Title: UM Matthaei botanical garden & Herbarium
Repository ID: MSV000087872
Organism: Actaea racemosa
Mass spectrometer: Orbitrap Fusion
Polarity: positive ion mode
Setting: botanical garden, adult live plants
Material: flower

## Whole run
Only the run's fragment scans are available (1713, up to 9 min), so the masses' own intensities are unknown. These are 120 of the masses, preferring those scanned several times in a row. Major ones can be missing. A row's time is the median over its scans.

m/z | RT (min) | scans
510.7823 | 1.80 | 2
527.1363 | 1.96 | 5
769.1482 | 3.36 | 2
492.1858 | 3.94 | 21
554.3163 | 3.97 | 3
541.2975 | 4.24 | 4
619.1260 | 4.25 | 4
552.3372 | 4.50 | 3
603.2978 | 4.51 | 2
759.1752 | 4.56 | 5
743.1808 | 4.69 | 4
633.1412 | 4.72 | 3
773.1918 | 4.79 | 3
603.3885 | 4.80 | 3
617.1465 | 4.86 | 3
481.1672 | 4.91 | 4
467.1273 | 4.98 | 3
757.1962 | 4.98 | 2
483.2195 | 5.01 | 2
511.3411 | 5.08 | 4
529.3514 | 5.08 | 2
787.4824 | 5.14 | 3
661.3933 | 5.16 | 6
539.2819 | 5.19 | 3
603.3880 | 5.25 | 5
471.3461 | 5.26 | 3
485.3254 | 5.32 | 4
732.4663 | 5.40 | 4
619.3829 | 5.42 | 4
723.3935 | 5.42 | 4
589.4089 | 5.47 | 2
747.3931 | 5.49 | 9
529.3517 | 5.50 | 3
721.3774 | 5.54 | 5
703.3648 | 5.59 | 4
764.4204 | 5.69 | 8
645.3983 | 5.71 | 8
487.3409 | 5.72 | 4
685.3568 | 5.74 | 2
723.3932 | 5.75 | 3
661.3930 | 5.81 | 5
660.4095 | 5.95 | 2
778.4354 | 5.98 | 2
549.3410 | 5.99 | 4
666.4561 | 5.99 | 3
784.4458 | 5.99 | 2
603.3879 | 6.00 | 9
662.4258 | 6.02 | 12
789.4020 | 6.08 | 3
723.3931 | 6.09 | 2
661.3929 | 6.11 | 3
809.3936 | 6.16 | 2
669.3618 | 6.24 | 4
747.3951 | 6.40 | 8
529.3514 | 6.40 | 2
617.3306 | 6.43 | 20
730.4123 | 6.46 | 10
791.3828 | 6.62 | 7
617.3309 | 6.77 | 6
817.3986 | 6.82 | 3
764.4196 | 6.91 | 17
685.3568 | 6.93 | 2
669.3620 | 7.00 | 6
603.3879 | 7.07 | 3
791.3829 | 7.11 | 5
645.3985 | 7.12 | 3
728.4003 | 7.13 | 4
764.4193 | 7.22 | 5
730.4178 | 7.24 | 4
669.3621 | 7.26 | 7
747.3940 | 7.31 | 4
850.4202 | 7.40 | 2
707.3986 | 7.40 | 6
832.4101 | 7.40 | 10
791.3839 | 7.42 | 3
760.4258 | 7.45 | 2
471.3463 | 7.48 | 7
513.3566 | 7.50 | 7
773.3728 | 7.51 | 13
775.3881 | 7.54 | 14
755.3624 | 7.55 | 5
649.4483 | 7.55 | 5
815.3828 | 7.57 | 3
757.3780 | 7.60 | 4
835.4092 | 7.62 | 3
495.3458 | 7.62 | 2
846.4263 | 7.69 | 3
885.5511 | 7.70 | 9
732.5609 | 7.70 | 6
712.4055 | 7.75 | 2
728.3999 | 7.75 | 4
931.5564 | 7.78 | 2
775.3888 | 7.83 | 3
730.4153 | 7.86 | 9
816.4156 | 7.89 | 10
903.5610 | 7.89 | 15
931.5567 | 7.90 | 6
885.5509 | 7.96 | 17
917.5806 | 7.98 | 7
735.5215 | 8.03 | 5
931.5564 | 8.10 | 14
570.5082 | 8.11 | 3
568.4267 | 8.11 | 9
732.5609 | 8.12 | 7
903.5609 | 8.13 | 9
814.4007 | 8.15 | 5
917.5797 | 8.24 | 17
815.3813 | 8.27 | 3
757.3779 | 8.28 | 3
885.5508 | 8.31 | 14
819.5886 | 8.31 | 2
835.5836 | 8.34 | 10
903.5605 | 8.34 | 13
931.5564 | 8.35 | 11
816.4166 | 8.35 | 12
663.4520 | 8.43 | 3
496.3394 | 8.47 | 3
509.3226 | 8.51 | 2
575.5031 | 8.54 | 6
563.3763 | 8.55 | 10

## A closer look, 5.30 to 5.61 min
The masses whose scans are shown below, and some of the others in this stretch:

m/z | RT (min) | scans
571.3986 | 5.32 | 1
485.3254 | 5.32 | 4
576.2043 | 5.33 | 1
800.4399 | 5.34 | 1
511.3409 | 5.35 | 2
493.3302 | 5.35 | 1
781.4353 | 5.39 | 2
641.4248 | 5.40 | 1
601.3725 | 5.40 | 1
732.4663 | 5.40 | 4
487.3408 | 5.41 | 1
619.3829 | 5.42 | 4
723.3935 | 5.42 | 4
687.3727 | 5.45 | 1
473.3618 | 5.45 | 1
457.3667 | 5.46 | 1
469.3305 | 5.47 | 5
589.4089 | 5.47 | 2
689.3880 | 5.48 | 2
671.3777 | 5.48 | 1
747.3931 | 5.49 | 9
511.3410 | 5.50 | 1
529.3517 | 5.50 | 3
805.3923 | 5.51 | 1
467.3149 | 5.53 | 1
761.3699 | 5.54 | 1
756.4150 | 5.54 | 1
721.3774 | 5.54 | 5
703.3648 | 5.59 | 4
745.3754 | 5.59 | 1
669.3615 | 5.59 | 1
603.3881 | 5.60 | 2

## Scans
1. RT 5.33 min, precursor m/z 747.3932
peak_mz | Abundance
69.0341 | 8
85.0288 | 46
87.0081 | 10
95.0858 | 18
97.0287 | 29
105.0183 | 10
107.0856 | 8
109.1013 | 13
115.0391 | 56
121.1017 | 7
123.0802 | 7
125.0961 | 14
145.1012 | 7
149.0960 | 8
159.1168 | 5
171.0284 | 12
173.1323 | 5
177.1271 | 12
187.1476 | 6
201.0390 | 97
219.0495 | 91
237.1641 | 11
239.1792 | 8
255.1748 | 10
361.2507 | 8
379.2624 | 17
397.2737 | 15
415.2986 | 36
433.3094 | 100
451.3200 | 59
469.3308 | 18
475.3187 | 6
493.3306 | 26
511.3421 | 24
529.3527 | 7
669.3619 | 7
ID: C40H59O13+; most likely C40H58O13 as [M+H]+. No structure assigned. Estimated probability 0.89. Likely class: Steroids and steroid derivatives.
Peak assignments:
- 669.3619 C38H53O10+ (C2H6O3 lost)
- 529.3527 C32H49O6+
- 511.3421 C32H47O5+
- 493.3306 C32H45O4+
- 475.3187 C32H43O3+
- 469.3308 C30H45O4+
- 451.3200 C30H43O3+
- 433.3094 C30H41O2+
- 415.2986 C30H39O+
- 397.2737 C26H37O3+
- 379.2624 C26H35O2+
- 255.1748 C18H23O+
- 239.1792 C18H23+
- 237.1641 C18H21+
- 219.0495 C8H11O7+
- 177.1271 C12H17O+
- 173.1323 C13H17+
- 171.0284 C7H7O5+
- 149.0960 C10H13O+
- 145.1012 C11H13+
- 125.0961 C8H13O+
- 123.0802 C8H11O+
- 115.0391 C5H7O3+
- 109.1013 C8H13+
- 107.0856 C8H11+
- 105.0183 C3H5O4+
- 97.0287 C5H5O2+
- 95.0858 C7H11+
- 87.0081 C3H3O3+
- 85.0288 C4H5O2+
- 69.0341 C4H5O+

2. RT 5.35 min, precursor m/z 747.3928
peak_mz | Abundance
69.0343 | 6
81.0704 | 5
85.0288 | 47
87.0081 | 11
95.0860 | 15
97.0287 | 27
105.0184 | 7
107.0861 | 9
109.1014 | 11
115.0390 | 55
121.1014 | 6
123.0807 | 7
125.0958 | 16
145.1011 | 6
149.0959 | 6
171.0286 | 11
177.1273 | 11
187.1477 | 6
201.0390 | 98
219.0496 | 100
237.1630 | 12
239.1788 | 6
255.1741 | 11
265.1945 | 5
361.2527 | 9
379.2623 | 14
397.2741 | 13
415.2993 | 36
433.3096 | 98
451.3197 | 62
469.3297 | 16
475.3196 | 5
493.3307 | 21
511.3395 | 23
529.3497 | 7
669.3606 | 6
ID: C40H59O13+; most likely C40H58O13 as [M+H]+. No structure assigned. Estimated probability 0.90.
Peak assignments:
- 669.3606 C38H53O10+ (C2H6O3 lost)
- 493.3307 C32H45O4+
- 475.3196 C32H43O3+
- 469.3297 C30H45O4+
- 451.3197 C30H43O3+
- 433.3096 C30H41O2+
- 415.2993 C30H39O+
- 397.2741 C26H37O3+
- 379.2623 C26H35O2+
- 361.2527 C26H33O+
- 265.1945 C20H25+
- 255.1741 C18H23O+
- 239.1788 C18H23+
- 237.1630 C18H21+
- 219.0496 C8H11O7+
- 177.1273 C12H17O+
- 171.0286 C7H7O5+
- 149.0959 C10H13O+
- 145.1011 C11H13+
- 125.0958 C8H13O+
- 123.0807 C8H11O+
- 115.0390 C5H7O3+
- 109.1014 C8H13+
- 107.0861 C8H11+
- 105.0184 C3H5O4+
- 97.0287 C5H5O2+
- 95.0860 C7H11+
- 87.0081 C3H3O3+
- 85.0288 C4H5O2+
- 81.0704 C6H9+
- 69.0343 C4H5O+

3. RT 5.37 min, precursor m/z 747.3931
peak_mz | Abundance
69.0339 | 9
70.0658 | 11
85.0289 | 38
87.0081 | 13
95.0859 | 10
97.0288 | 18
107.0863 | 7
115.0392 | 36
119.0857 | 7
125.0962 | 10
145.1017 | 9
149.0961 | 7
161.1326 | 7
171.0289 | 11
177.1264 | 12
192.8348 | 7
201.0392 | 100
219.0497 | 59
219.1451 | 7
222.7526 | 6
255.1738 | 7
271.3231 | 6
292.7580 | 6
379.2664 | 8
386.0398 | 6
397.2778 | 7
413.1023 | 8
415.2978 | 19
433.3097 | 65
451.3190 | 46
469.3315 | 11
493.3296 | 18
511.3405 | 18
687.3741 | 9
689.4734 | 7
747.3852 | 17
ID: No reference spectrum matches. Formula: undetermined. By mass alone: 161.1326 C12H17+, 145.1017 C11H13+, 125.0962 C8H13O+, 119.0857 C9H11+, 115.0392 C5H7O3+, 107.0863 C8H11+, 97.0288 C5H5O2+, 95.0859 C7H11+, 87.0081 C3H3O3+, 85.0289 C4H5O2+, 70.0658 C4H8N+, 69.0339 C4H5O+.

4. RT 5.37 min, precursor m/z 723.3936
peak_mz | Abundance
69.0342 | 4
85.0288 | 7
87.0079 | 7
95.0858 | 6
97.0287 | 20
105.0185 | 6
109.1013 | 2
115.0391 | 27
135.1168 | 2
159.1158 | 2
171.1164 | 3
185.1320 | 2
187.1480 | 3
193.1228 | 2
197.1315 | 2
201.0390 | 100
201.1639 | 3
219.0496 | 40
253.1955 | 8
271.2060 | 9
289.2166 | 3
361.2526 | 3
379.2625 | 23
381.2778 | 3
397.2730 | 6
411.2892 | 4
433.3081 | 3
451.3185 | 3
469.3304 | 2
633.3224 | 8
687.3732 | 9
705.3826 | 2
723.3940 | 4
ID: C38H59O13+; most likely C38H58O13 as [M+H]+. No structure assigned. Estimated probability 0.85. Likely class: Steroids and steroid derivatives.
Peak assignments:
- 723.3940 C38H59O13+ precursor
- 687.3732 C38H55O11+ (2 H2O lost)
- 411.2892 C27H39O3+
- 397.2730 C26H37O3+
- 379.2625 C26H35O2+
- 271.2060 C19H27O+
- 253.1955 C19H25+
- 219.0496 C8H11O7+
- 115.0391 C5H7O3+
- 105.0185 C3H5O4+
- 97.0287 C5H5O2+
- 95.0858 C7H11+
- 87.0079 C3H3O3+
- 85.0288 C4H5O2+
- 69.0342 C4H5O+

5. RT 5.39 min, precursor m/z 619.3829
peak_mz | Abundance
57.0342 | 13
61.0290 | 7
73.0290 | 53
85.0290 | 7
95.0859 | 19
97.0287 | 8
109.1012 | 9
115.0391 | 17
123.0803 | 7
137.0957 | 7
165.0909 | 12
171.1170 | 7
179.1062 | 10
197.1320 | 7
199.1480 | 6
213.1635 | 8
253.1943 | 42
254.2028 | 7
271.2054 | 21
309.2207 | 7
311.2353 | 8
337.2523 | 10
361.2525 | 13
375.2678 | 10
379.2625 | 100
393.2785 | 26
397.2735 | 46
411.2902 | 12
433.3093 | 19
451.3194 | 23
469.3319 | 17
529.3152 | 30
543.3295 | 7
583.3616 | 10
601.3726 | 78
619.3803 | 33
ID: [M+H]+ of C35H54O9; a weak lead is CC1CC2OC3(OC2C(C)(C)O)C1C1(C)CCC24CC25CCC(OC2OCC(O)C(O)C2O)C(C)(C)C5CC=C4C1(C)C3O or something close to it. Estimated probability 0.52.
Peak assignments:
- 619.3803 C35H55O9+ precursor
- 601.3726 C35H53O8+ (H2O lost)
- 583.3616 C35H51O7+ (2 H2O lost)
- 543.3295 C32H47O7+ (C3H8O2 lost)
- 529.3152 C31H45O7+ (C4H10O2 lost)
- 469.3319 C30H45O4+ (C5H10O5 lost)
- 451.3194 C30H43O3+ (C5H12O6 lost)
- 411.2902 C27H39O3+
- 397.2735 C26H37O3+
- 393.2785 C27H37O2+
- 379.2625 C26H35O2+
- 337.2523 C24H33O+
- 309.2207 C22H29O+
- 271.2054 C19H27O+
- 253.1943 C19H25+
- 213.1635 C16H21+
- 199.1480 C15H19+
- 197.1320 C15H17+
- 179.1062 C11H15O2+
- 171.1170 C13H15+
- 165.0909 C10H13O2+
- 137.0957 C9H13O+
- 123.0803 C8H11O+
- 115.0391 C5H7O3+
- 109.1012 C8H13+
- 97.0287 C5H5O2+
- 95.0859 C7H11+
- 85.0290 C4H5O2+
- 73.0290 C3H5O2+
- 61.0290 C2H5O2+
- 57.0342 C3H5O+

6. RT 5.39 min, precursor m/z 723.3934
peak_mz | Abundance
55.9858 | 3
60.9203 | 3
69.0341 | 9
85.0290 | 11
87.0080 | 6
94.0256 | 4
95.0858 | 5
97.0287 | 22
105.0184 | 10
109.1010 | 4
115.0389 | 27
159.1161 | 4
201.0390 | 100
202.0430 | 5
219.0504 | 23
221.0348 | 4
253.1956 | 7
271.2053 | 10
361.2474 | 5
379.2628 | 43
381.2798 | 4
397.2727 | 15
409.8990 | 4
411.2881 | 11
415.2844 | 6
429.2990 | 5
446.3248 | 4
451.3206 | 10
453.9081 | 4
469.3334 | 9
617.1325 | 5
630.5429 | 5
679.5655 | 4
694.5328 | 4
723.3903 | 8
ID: C38H59O13+; most likely C38H58O13 as [M+H]+. No structure assigned. Estimated probability 0.84.
Peak assignments:
- 723.3903 C38H59O13+ precursor
- 469.3334 C30H45O4+
- 451.3206 C30H43O3+
- 429.2990 C27H41O4+
- 415.2844 C26H39O4+
- 411.2881 C27H39O3+
- 397.2727 C26H37O3+
- 381.2798 C26H37O2+
- 379.2628 C26H35O2+
- 271.2053 C19H27O+
- 253.1956 C19H25+
- 219.0504 C8H11O7+
- 115.0389 C5H7O3+
- 109.1010 C8H13+
- 105.0184 C3H5O4+
- 97.0287 C5H5O2+
- 95.0858 C7H11+
- 87.0080 C3H3O3+
- 85.0290 C4H5O2+
- 69.0341 C4H5O+

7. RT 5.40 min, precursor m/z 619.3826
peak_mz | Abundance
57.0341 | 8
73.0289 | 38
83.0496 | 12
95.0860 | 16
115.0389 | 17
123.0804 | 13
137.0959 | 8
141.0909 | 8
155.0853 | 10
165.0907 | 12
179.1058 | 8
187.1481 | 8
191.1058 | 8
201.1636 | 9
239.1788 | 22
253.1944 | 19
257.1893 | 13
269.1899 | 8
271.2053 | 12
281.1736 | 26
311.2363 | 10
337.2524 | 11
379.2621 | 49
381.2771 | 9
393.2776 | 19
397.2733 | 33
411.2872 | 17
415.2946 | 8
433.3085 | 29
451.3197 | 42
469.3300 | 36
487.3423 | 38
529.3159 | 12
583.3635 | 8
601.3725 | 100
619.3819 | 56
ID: [M+H]+ of C35H54O9; a weak lead is CC1CC2OC3(OC2C(C)(C)O)C1C1(C)CCC24CC25CCC(OC2OCC(O)C(O)C2O)C(C)(C)C5CC=C4C1(C)C3O or something close to it. Estimated probability 0.52.
Peak assignments:
- 619.3819 C35H55O9+ precursor
- 601.3725 C35H53O8+ (H2O lost)
- 583.3635 C35H51O7+ (2 H2O lost)
- 529.3159 C31H45O7+ (C4H10O2 lost)
- 487.3423 C30H47O5+ (C5H8O4 lost)
- 469.3300 C30H45O4+ (C5H10O5 lost)
- 451.3197 C30H43O3+ (C5H12O6 lost)
- 397.2733 C26H37O3+
- 393.2776 C27H37O2+
- 379.2621 C26H35O2+
- 337.2524 C24H33O+
- 311.2363 C22H31O+
- 281.1736 C16H25O4+
- 271.2053 C19H27O+
- 269.1899 C19H25O+
- 257.1893 C18H25O+
- 253.1944 C19H25+
- 239.1788 C18H23+
- 201.1636 C15H21+
- 165.0907 C10H13O2+
- 155.0853 C12H11+
- 141.0909 C8H13O2+
- 137.0959 C9H13O+
- 123.0804 C8H11O+
- 115.0389 C5H7O3+
- 95.0860 C7H11+
- 83.0496 C5H7O+
- 73.0289 C3H5O2+
- 57.0341 C3H5O+

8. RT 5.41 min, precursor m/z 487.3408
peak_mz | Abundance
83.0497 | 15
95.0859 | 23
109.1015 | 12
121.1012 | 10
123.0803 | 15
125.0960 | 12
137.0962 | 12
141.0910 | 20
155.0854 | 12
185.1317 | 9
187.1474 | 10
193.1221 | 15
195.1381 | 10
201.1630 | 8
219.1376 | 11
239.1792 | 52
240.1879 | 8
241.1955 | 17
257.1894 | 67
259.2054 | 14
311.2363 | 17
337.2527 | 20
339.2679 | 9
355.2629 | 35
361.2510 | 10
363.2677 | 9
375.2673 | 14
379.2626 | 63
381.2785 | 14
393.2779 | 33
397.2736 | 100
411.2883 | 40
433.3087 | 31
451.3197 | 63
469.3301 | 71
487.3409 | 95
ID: Ion formula C30H47O5+; adduct and structure open. Estimated probability 1.00.
Peak assignments:
- 487.3409 C30H47O5+ precursor
- 469.3301 C30H45O4+ (H2O lost)
- 451.3197 C30H43O3+ (2 H2O lost)
- 433.3087 C30H41O2+ (3 H2O lost)
- 411.2883 C27H39O3+ (C3H8O2 lost)
- 397.2736 C26H37O3+ (C4H10O2 lost)
- 393.2779 C27H37O2+
- 381.2785 C26H37O2+ (C4H10O3 lost)
- 375.2673 C27H35O+
- 355.2629 C24H35O2+ (C6H12O3 lost)
- 339.2679 C24H35O+ (C6H12O4 lost)
- 337.2527 C24H33O+ (C6H14O4 lost)
- 311.2363 C22H31O+ (C8H16O4 lost)
- 259.2054 C18H27O+
- 257.1894 C18H25O+
- 241.1955 C18H25+
- 239.1792 C18H23+
- 219.1376 C14H19O2+
- 201.1630 C15H21+
- 195.1381 C12H19O2+
- 193.1221 C12H17O2+
- 185.1317 C14H17+
- 155.0854 C12H11+
- 141.0910 C8H13O2+
- 137.0962 C9H13O+
- 125.0960 C8H13O+
- 123.0803 C8H11O+
- 109.1015 C8H13+
- 95.0859 C7H11+
- 83.0497 C5H7O+

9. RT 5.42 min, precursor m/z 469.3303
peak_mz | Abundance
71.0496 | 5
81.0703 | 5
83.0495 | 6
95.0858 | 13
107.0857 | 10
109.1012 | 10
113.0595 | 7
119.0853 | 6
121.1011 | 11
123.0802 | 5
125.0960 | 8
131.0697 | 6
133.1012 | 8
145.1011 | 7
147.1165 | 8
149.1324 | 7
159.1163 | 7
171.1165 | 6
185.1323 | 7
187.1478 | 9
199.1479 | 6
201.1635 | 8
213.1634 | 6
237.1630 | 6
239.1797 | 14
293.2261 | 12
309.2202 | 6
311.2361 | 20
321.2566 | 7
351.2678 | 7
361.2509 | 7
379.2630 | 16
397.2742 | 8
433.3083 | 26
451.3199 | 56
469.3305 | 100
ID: Ion formula C30H45O4+; adduct and structure open. Estimated probability 1.00.
Peak assignments:
- 469.3305 C30H45O4+ precursor
- 451.3199 C30H43O3+ (H2O lost)
- 433.3083 C30H41O2+ (2 H2O lost)
- 397.2742 C26H37O3+ (C4H8O lost)
- 379.2630 C26H35O2+ (C4H10O2 lost)
- 351.2678 C25H35O+ (C5H10O3 lost)
- 321.2566 C24H33+ (C6H12O4 lost)
- 311.2361 C22H31O+ (C8H14O3 lost)
- 309.2202 C22H29O+ (C8H16O3 lost)
- 293.2261 C22H29+ (C8H16O4 lost)
- 239.1797 C18H23+
- 237.1630 C18H21+
- 213.1634 C16H21+
- 201.1635 C15H21+
- 199.1479 C15H19+
- 185.1323 C14H17+
- 171.1165 C13H15+
- 149.1324 C11H17+
- 147.1165 C11H15+
- 145.1011 C11H13+
- 133.1012 C10H13+
- 131.0697 C6H11O3+
- 125.0960 C8H13O+
- 123.0802 C8H11O+
- 119.0853 C9H11+
- 113.0595 C6H9O2+
- 109.1012 C8H13+
- 107.0857 C8H11+
- 95.0858 C7H11+
- 83.0495 C5H7O+
- 81.0703 C6H9+
- 71.0496 C4H7O+

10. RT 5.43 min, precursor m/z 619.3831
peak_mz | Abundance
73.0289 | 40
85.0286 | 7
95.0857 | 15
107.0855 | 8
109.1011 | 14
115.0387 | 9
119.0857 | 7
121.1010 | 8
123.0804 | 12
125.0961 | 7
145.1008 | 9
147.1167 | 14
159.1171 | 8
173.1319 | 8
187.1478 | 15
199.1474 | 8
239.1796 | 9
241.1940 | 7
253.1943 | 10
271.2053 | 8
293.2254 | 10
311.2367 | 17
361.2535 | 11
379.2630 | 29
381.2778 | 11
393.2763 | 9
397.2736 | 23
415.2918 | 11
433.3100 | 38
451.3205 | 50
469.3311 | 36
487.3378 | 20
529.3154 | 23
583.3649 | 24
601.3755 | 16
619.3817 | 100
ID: C35H55O9+; most likely C35H54O9 as [M+H]+. No structure assigned. Estimated probability 0.80.
Peak assignments:
- 619.3817 C35H55O9+ precursor
- 601.3755 C35H53O8+ (H2O lost)
- 583.3649 C35H51O7+ (2 H2O lost)
- 529.3154 C31H45O7+ (C4H10O2 lost)
- 469.3311 C30H45O4+ (C5H10O5 lost)
- 451.3205 C30H43O3+ (C5H12O6 lost)
- 397.2736 C26H37O3+
- 381.2778 C26H37O2+
- 379.2630 C26H35O2+
- 311.2367 C22H31O+
- 293.2254 C22H29+
- 271.2053 C19H27O+
- 253.1943 C19H25+
- 239.1796 C18H23+
- 199.1474 C15H19+
- 173.1319 C13H17+
- 147.1167 C11H15+
- 145.1008 C11H13+
- 125.0961 C8H13O+
- 123.0804 C8H11O+
- 119.0857 C9H11+
- 115.0387 C5H7O3+
- 109.1011 C8H13+
- 107.0855 C8H11+
- 95.0857 C7H11+
- 85.0286 C4H5O2+
- 73.0289 C3H5O2+

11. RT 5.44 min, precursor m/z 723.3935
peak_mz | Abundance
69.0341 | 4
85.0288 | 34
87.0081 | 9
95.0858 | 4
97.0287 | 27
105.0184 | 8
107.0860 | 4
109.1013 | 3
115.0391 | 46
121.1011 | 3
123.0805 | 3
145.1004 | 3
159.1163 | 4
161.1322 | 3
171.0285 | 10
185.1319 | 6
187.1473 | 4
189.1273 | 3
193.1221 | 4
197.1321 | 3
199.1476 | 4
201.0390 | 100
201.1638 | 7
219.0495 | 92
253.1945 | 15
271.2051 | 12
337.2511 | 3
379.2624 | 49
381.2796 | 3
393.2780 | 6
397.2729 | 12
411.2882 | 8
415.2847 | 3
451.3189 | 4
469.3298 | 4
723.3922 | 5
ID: C38H59O13+; most likely C38H58O13 as [M+H]+. No structure assigned. Estimated probability 0.86.
Peak assignments:
- 723.3922 C38H59O13+ precursor
- 469.3298 C30H45O4+
- 451.3189 C30H43O3+
- 411.2882 C27H39O3+
- 397.2729 C26H37O3+
- 393.2780 C27H37O2+
- 379.2624 C26H35O2+
- 271.2051 C19H27O+
- 253.1945 C19H25+
- 219.0495 C8H11O7+
- 201.1638 C15H21+
- 185.1319 C14H17+
- 171.0285 C7H7O5+
- 115.0391 C5H7O3+
- 105.0184 C3H5O4+
- 97.0287 C5H5O2+
- 95.0858 C7H11+
- 87.0081 C3H3O3+
- 85.0288 C4H5O2+

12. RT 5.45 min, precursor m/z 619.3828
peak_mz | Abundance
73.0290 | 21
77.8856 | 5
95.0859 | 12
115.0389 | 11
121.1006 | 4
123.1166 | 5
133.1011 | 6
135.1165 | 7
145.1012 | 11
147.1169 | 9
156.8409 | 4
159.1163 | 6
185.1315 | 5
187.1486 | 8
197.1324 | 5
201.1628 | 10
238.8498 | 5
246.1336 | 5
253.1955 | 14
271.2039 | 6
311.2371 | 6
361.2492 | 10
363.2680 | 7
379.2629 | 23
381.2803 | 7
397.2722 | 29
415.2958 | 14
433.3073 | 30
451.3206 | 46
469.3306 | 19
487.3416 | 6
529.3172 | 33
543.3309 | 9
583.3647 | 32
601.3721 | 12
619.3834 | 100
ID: [M+H]+ of C35H54O9; a weak lead is CC1CC2OC3(OC2C(C)(C)O)C1C1(C)CCC24CC25CCC(OC2OCC(O)C(O)C2O)C(C)(C)C5CC=C4C1(C)C3O or something close to it. Estimated probability 0.54. Likely class: Steroids and steroid derivatives.
Peak assignments:
- 619.3834 C35H55O9+ precursor
- 601.3721 C35H53O8+ (H2O lost)
- 583.3647 C35H51O7+ (2 H2O lost)
- 543.3309 C32H47O7+ (C3H8O2 lost)
- 529.3172 C31H45O7+ (C4H10O2 lost)
- 487.3416 C30H47O5+ (C5H8O4 lost)
- 469.3306 C30H45O4+ (C5H10O5 lost)
- 451.3206 C30H43O3+ (C5H12O6 lost)
- 397.2722 C26H37O3+
- 381.2803 C26H37O2+
- 379.2629 C26H35O2+
- 363.2680 C26H35O+
- 311.2371 C22H31O+
- 253.1955 C19H25+
- 197.1324 C15H17+
- 147.1169 C11H15+
- 145.1012 C11H13+
- 135.1165 C10H15+
- 133.1011 C10H13+
- 123.1166 C9H15+
- 115.0389 C5H7O3+
- 95.0859 C7H11+
- 73.0290 C3H5O2+
Ranked candidates:
- CC1CC2OC3(OC2C(C)(C)O)C1C1(C)CCC24CC25CCC(OC2OCC(O)C(O)C2O)C(C)(C)C5CC=C4C1(C)C3O as [M+H]+: 15%
- CC1CC2OC3(CC4(C)C5=CCC6C(C)(C)C(OC7OCC(O)C(O)C7O)CCC67CC57C(O)CC4(C)C13)OC2C(C)(C)O as [M+H]+: 3%
- CC1CC(C(O)C(C)(C)O)OC2(O)C1C1(C)CCC34CC35CCC(OC3OCC(O)C(O)C3O)C(C)(C)C5CC=C4C1(C)C2O as [M+H-H2O]+: 3%
- other: 79%

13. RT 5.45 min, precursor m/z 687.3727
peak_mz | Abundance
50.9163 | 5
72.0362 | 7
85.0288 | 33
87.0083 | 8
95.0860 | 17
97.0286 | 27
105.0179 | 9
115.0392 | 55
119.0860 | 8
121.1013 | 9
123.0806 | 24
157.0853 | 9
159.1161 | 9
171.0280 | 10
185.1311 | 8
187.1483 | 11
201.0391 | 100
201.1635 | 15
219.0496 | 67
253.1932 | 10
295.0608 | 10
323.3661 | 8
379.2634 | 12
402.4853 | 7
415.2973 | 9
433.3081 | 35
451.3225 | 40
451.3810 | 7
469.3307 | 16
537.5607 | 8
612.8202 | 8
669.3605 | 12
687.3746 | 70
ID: Ion formula probably C38H55O11+. Estimated probability 0.76.
Peak assignments:
- 687.3746 C38H55O11+ precursor
- 669.3605 C38H53O10+ (H2O lost)
- 469.3307 C30H45O4+
- 451.3225 C30H43O3+
- 379.2634 C26H35O2+
- 323.3661 C23H47+
- 295.0608 C17H11O5+
- 219.0496 C8H11O7+
- 201.1635 C15H21+
- 171.0280 C7H7O5+
- 157.0853 C8H13O3+
- 123.0806 C8H11O+
- 119.0860 C9H11+
- 115.0392 C5H7O3+
- 105.0179 C3H5O4+
- 97.0286 C5H5O2+
- 95.0860 C7H11+
- 87.0083 C3H3O3+
- 85.0288 C4H5O2+

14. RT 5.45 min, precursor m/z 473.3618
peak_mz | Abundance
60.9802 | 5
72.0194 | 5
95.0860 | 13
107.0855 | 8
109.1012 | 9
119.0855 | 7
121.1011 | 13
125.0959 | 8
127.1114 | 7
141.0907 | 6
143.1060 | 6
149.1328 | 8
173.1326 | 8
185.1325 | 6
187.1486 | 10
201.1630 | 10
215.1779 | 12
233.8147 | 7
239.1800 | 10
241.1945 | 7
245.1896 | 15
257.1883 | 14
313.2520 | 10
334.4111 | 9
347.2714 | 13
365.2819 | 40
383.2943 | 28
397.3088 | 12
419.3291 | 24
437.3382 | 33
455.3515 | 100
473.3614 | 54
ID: Ion formula C30H49O4+; adduct and structure open. Estimated probability 0.99.
Peak assignments:
- 473.3614 C30H49O4+ precursor
- 455.3515 C30H47O3+ (H2O lost)
- 419.3291 C30H43O+ (3 H2O lost)
- 397.3088 C27H41O2+ (C3H8O2 lost)
- 383.2943 C26H39O2+ (C4H10O2 lost)
- 313.2520 C22H33O+ (C8H16O3 lost)
- 245.1896 C17H25O+
- 241.1945 C18H25+
- 239.1800 C18H23+
- 201.1630 C15H21+
- 185.1325 C14H17+
- 173.1326 C13H17+
- 149.1328 C11H17+
- 143.1060 C8H15O2+
- 141.0907 C8H13O2+
- 127.1114 C8H15O+
- 125.0959 C8H13O+
- 119.0855 C9H11+
- 109.1012 C8H13+
- 107.0855 C8H11+
- 95.0860 C7H11+
Ranked candidates for C30H48O4 [M+H]+:
- Alisol B, CC(CC(O)C1OC1(C)C)C1=C2CC(O)C3C4(C)CCC(=O)C(C)(C)C4CCC3(C)C2(C)CC1: 20%
- Melianol, CC1(C)OC1C1CC(C2CCC3(C)C4=CCC5C(C)(C)C(O)CCC5(C)C4CCC23C)C(O)O1: 14%
- other: 66%

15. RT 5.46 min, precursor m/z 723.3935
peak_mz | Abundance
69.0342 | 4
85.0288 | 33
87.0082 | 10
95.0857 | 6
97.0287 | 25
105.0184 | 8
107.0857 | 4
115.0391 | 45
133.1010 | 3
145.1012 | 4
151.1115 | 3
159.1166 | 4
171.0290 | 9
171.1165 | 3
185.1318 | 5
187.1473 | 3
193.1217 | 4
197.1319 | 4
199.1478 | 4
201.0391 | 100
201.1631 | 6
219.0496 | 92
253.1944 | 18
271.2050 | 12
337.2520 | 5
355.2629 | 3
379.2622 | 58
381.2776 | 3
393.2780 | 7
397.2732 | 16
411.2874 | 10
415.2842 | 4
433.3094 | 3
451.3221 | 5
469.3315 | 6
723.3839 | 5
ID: C38H59O13+; most likely C38H58O13 as [M+H]+. No structure assigned. Estimated probability 0.86.
Peak assignments:
- 469.3315 C30H45O4+
- 451.3221 C30H43O3+
- 397.2732 C26H37O3+
- 393.2780 C27H37O2+
- 379.2622 C26H35O2+
- 337.2520 C24H33O+
- 271.2050 C19H27O+
- 253.1944 C19H25+
- 219.0496 C8H11O7+
- 201.1631 C15H21+
- 193.1217 C12H17O2+
- 185.1318 C14H17+
- 171.0290 C7H7O5+
- 115.0391 C5H7O3+
- 105.0184 C3H5O4+
- 97.0287 C5H5O2+
- 95.0857 C7H11+
- 87.0082 C3H3O3+
- 85.0288 C4H5O2+
- 69.0342 C4H5O+

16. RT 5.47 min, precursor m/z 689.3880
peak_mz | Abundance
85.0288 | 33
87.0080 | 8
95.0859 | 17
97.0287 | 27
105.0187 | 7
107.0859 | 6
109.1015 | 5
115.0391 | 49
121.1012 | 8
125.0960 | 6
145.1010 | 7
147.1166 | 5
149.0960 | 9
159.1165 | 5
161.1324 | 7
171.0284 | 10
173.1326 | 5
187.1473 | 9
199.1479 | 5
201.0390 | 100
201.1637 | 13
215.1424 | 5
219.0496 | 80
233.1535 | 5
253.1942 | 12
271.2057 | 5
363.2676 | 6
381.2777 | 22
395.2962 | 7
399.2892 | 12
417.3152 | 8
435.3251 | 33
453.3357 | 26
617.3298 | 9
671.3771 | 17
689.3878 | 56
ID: Ion formula probably C38H57O11+. Estimated probability 0.51.
Peak assignments:
- 689.3878 C38H57O11+ precursor
- 671.3771 C38H55O10+ (H2O lost)
- 617.3298 C34H49O10+ (C4H8O lost)
- 453.3357 C30H45O3+
- 435.3251 C30H43O2+
- 417.3152 C30H41O+
- 399.2892 C26H39O3+
- 395.2962 C27H39O2+
- 381.2777 C26H37O2+
- 363.2676 C26H35O+
- 271.2057 C19H27O+
- 253.1942 C19H25+
- 233.1535 C15H21O2+
- 219.0496 C8H11O7+
- 215.1424 C15H19O+
- 201.1637 C15H21+
- 199.1479 C15H19+
- 173.1326 C13H17+
- 171.0284 C7H7O5+
- 161.1324 C12H17+
- 149.0960 C10H13O+
- 147.1166 C11H15+
- 145.1010 C11H13+
- 125.0960 C8H13O+
- 115.0391 C5H7O3+
- 109.1015 C8H13+
- 107.0859 C8H11+
- 105.0187 C3H5O4+
- 97.0287 C5H5O2+
- 95.0859 C7H11+
- 87.0080 C3H3O3+
- 85.0288 C4H5O2+

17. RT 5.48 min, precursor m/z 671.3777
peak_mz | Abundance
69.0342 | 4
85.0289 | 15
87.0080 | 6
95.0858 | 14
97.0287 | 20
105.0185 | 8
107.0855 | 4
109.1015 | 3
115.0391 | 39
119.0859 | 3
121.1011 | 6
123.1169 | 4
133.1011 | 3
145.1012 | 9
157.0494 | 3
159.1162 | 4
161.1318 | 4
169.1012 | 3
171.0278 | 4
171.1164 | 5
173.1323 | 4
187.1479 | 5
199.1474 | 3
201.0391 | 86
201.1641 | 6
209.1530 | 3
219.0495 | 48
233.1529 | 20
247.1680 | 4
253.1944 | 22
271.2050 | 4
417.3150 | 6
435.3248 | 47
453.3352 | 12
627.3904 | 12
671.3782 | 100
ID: Ion formula probably C36H56NaO10+. This ion alone may not settle the call. Estimated probability 0.69.
Peak assignments:
- 671.3782 C36H56NaO10+ precursor
- 627.3904 C35H56NaO8+ (CO2 lost)
- 271.2050 C19H27O+
- 253.1944 C19H25+
- 247.1680 C14H24NaO2+
- 233.1529 C15H21O2+
- 219.0495 C8H11O7+
- 201.1641 C15H21+
- 199.1474 C15H19+
- 173.1323 C13H17+
- 171.1164 C13H15+
- 161.1318 C12H17+
- 145.1012 C11H13+
- 123.1169 C9H15+
- 115.0391 C5H7O3+
- 107.0855 C8H11+
- 105.0185 C3H5O4+
- 97.0287 C5H5O2+
- 95.0858 C7H11+
- 87.0080 C3H3O3+
- 85.0289 C4H5O2+
- 69.0342 C4H5O+

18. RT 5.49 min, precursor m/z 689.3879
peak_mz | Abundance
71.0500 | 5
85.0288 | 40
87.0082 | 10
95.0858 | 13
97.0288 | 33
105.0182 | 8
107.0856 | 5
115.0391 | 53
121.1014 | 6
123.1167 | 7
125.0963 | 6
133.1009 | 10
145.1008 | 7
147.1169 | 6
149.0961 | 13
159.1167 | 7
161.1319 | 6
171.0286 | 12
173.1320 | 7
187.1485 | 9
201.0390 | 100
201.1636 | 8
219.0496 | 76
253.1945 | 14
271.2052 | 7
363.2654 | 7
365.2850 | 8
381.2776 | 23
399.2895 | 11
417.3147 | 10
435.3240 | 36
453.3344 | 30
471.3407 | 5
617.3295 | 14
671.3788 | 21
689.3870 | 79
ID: Ion formula probably C38H57O11+. Estimated probability 0.51.
Peak assignments:
- 689.3870 C38H57O11+ precursor
- 671.3788 C38H55O10+ (H2O lost)
- 617.3295 C34H49O10+ (C4H8O lost)
- 453.3344 C30H45O3+
- 435.3240 C30H43O2+
- 417.3147 C30H41O+
- 399.2895 C26H39O3+
- 381.2776 C26H37O2+
- 365.2850 C26H37O+
- 271.2052 C19H27O+
- 253.1945 C19H25+
- 219.0496 C8H11O7+
- 201.1636 C15H21+
- 173.1320 C13H17+
- 171.0286 C7H7O5+
- 161.1319 C12H17+
- 149.0961 C10H13O+
- 147.1169 C11H15+
- 145.1008 C11H13+
- 133.1009 C10H13+
- 125.0963 C8H13O+
- 123.1167 C9H15+
- 115.0391 C5H7O3+
- 107.0856 C8H11+
- 105.0182 C3H5O4+
- 97.0288 C5H5O2+
- 95.0858 C7H11+
- 87.0082 C3H3O3+
- 85.0288 C4H5O2+
- 71.0500 C4H7O+

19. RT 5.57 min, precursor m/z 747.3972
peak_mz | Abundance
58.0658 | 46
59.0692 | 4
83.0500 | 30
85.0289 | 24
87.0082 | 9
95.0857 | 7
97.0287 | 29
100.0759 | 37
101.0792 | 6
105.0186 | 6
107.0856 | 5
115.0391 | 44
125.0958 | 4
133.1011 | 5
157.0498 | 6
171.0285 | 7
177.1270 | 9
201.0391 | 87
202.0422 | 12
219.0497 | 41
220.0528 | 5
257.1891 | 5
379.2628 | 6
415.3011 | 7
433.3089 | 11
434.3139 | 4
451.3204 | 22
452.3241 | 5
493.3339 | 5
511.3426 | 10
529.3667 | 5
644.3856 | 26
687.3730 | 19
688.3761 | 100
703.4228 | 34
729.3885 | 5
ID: C40H59O13+; most likely C40H58O13 as [M+H]+. No structure assigned. Estimated probability 0.86.
Peak assignments:
- 729.3885 C40H57O12+ (H2O lost)
- 687.3730 C38H55O11+ (C2H4O2 lost)
- 529.3667 C36H49O3+
- 511.3426 C32H47O5+
- 493.3339 C32H45O4+
- 451.3204 C30H43O3+
- 433.3089 C30H41O2+
- 415.3011 C30H39O+
- 379.2628 C26H35O2+
- 257.1891 C18H25O+
- 219.0497 C8H11O7+
- 177.1270 C12H17O+
- 171.0285 C7H7O5+
- 157.0498 C7H9O4+
- 133.1011 C10H13+
- 125.0958 C8H13O+
- 115.0391 C5H7O3+
- 107.0856 C8H11+
- 105.0186 C3H5O4+
- 97.0287 C5H5O2+
- 95.0857 C7H11+
- 87.0082 C3H3O3+
- 85.0289 C4H5O2+
- 83.0500 C5H7O+

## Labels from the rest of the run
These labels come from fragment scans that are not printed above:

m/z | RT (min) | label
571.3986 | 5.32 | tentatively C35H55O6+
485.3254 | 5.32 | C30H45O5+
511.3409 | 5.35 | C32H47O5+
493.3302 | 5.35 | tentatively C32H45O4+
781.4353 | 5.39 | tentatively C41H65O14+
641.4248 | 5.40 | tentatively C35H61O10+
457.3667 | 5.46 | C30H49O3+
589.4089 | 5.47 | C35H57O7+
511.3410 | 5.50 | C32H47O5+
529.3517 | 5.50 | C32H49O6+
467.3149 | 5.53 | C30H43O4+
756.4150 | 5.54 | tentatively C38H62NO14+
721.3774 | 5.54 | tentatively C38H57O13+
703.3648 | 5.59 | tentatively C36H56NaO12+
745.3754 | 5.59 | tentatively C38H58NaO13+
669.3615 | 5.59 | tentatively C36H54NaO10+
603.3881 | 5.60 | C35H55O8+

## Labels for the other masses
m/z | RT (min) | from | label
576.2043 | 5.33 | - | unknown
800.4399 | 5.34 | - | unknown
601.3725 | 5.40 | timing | probably [M+H-H2O]+ of the molecule that gives 619.3829 (C35H54O9)
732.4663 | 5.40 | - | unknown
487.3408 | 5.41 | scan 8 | C30H47O5+
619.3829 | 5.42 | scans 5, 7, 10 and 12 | tentatively CC1CC2OC3(OC2C(C)(C)O)C1C1(C)CCC24CC25CCC(OC2OCC(O)C(O)C2O)C(C)(C)C5CC=C4C1(C)C3O or an isomer, C35H54O9 [M+H]+
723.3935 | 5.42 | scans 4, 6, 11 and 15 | probably C38H58O13 [M+H]+
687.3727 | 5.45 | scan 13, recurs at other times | tentatively C38H55O11+ (perhaps background, or a peak's tail)
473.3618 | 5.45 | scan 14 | C30H49O4+
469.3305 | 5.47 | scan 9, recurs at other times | C30H45O4+ (perhaps background, or a peak's tail)
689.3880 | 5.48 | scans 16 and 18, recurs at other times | tentatively C38H57O11+ (perhaps background, or a peak's tail)
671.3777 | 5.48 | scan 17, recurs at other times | tentatively C36H56NaO10+ (perhaps background, or a peak's tail)
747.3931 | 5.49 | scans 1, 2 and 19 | probably C40H58O13 [M+H]+
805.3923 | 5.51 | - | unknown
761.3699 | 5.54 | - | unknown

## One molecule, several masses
- At 5.42 min, 2 masses probably come from one molecule, tentatively CC1CC2OC3(OC2C(C)(C)O)C1C1(C)CCC24CC25CCC(OC2OCC(O)C(O)C2O)C(C)(C)C5CC=C4C1(C)C3O or an isomer (C35H54O9): 619.3829 [M+H]+ and 601.3725 [M+H-H2O]+.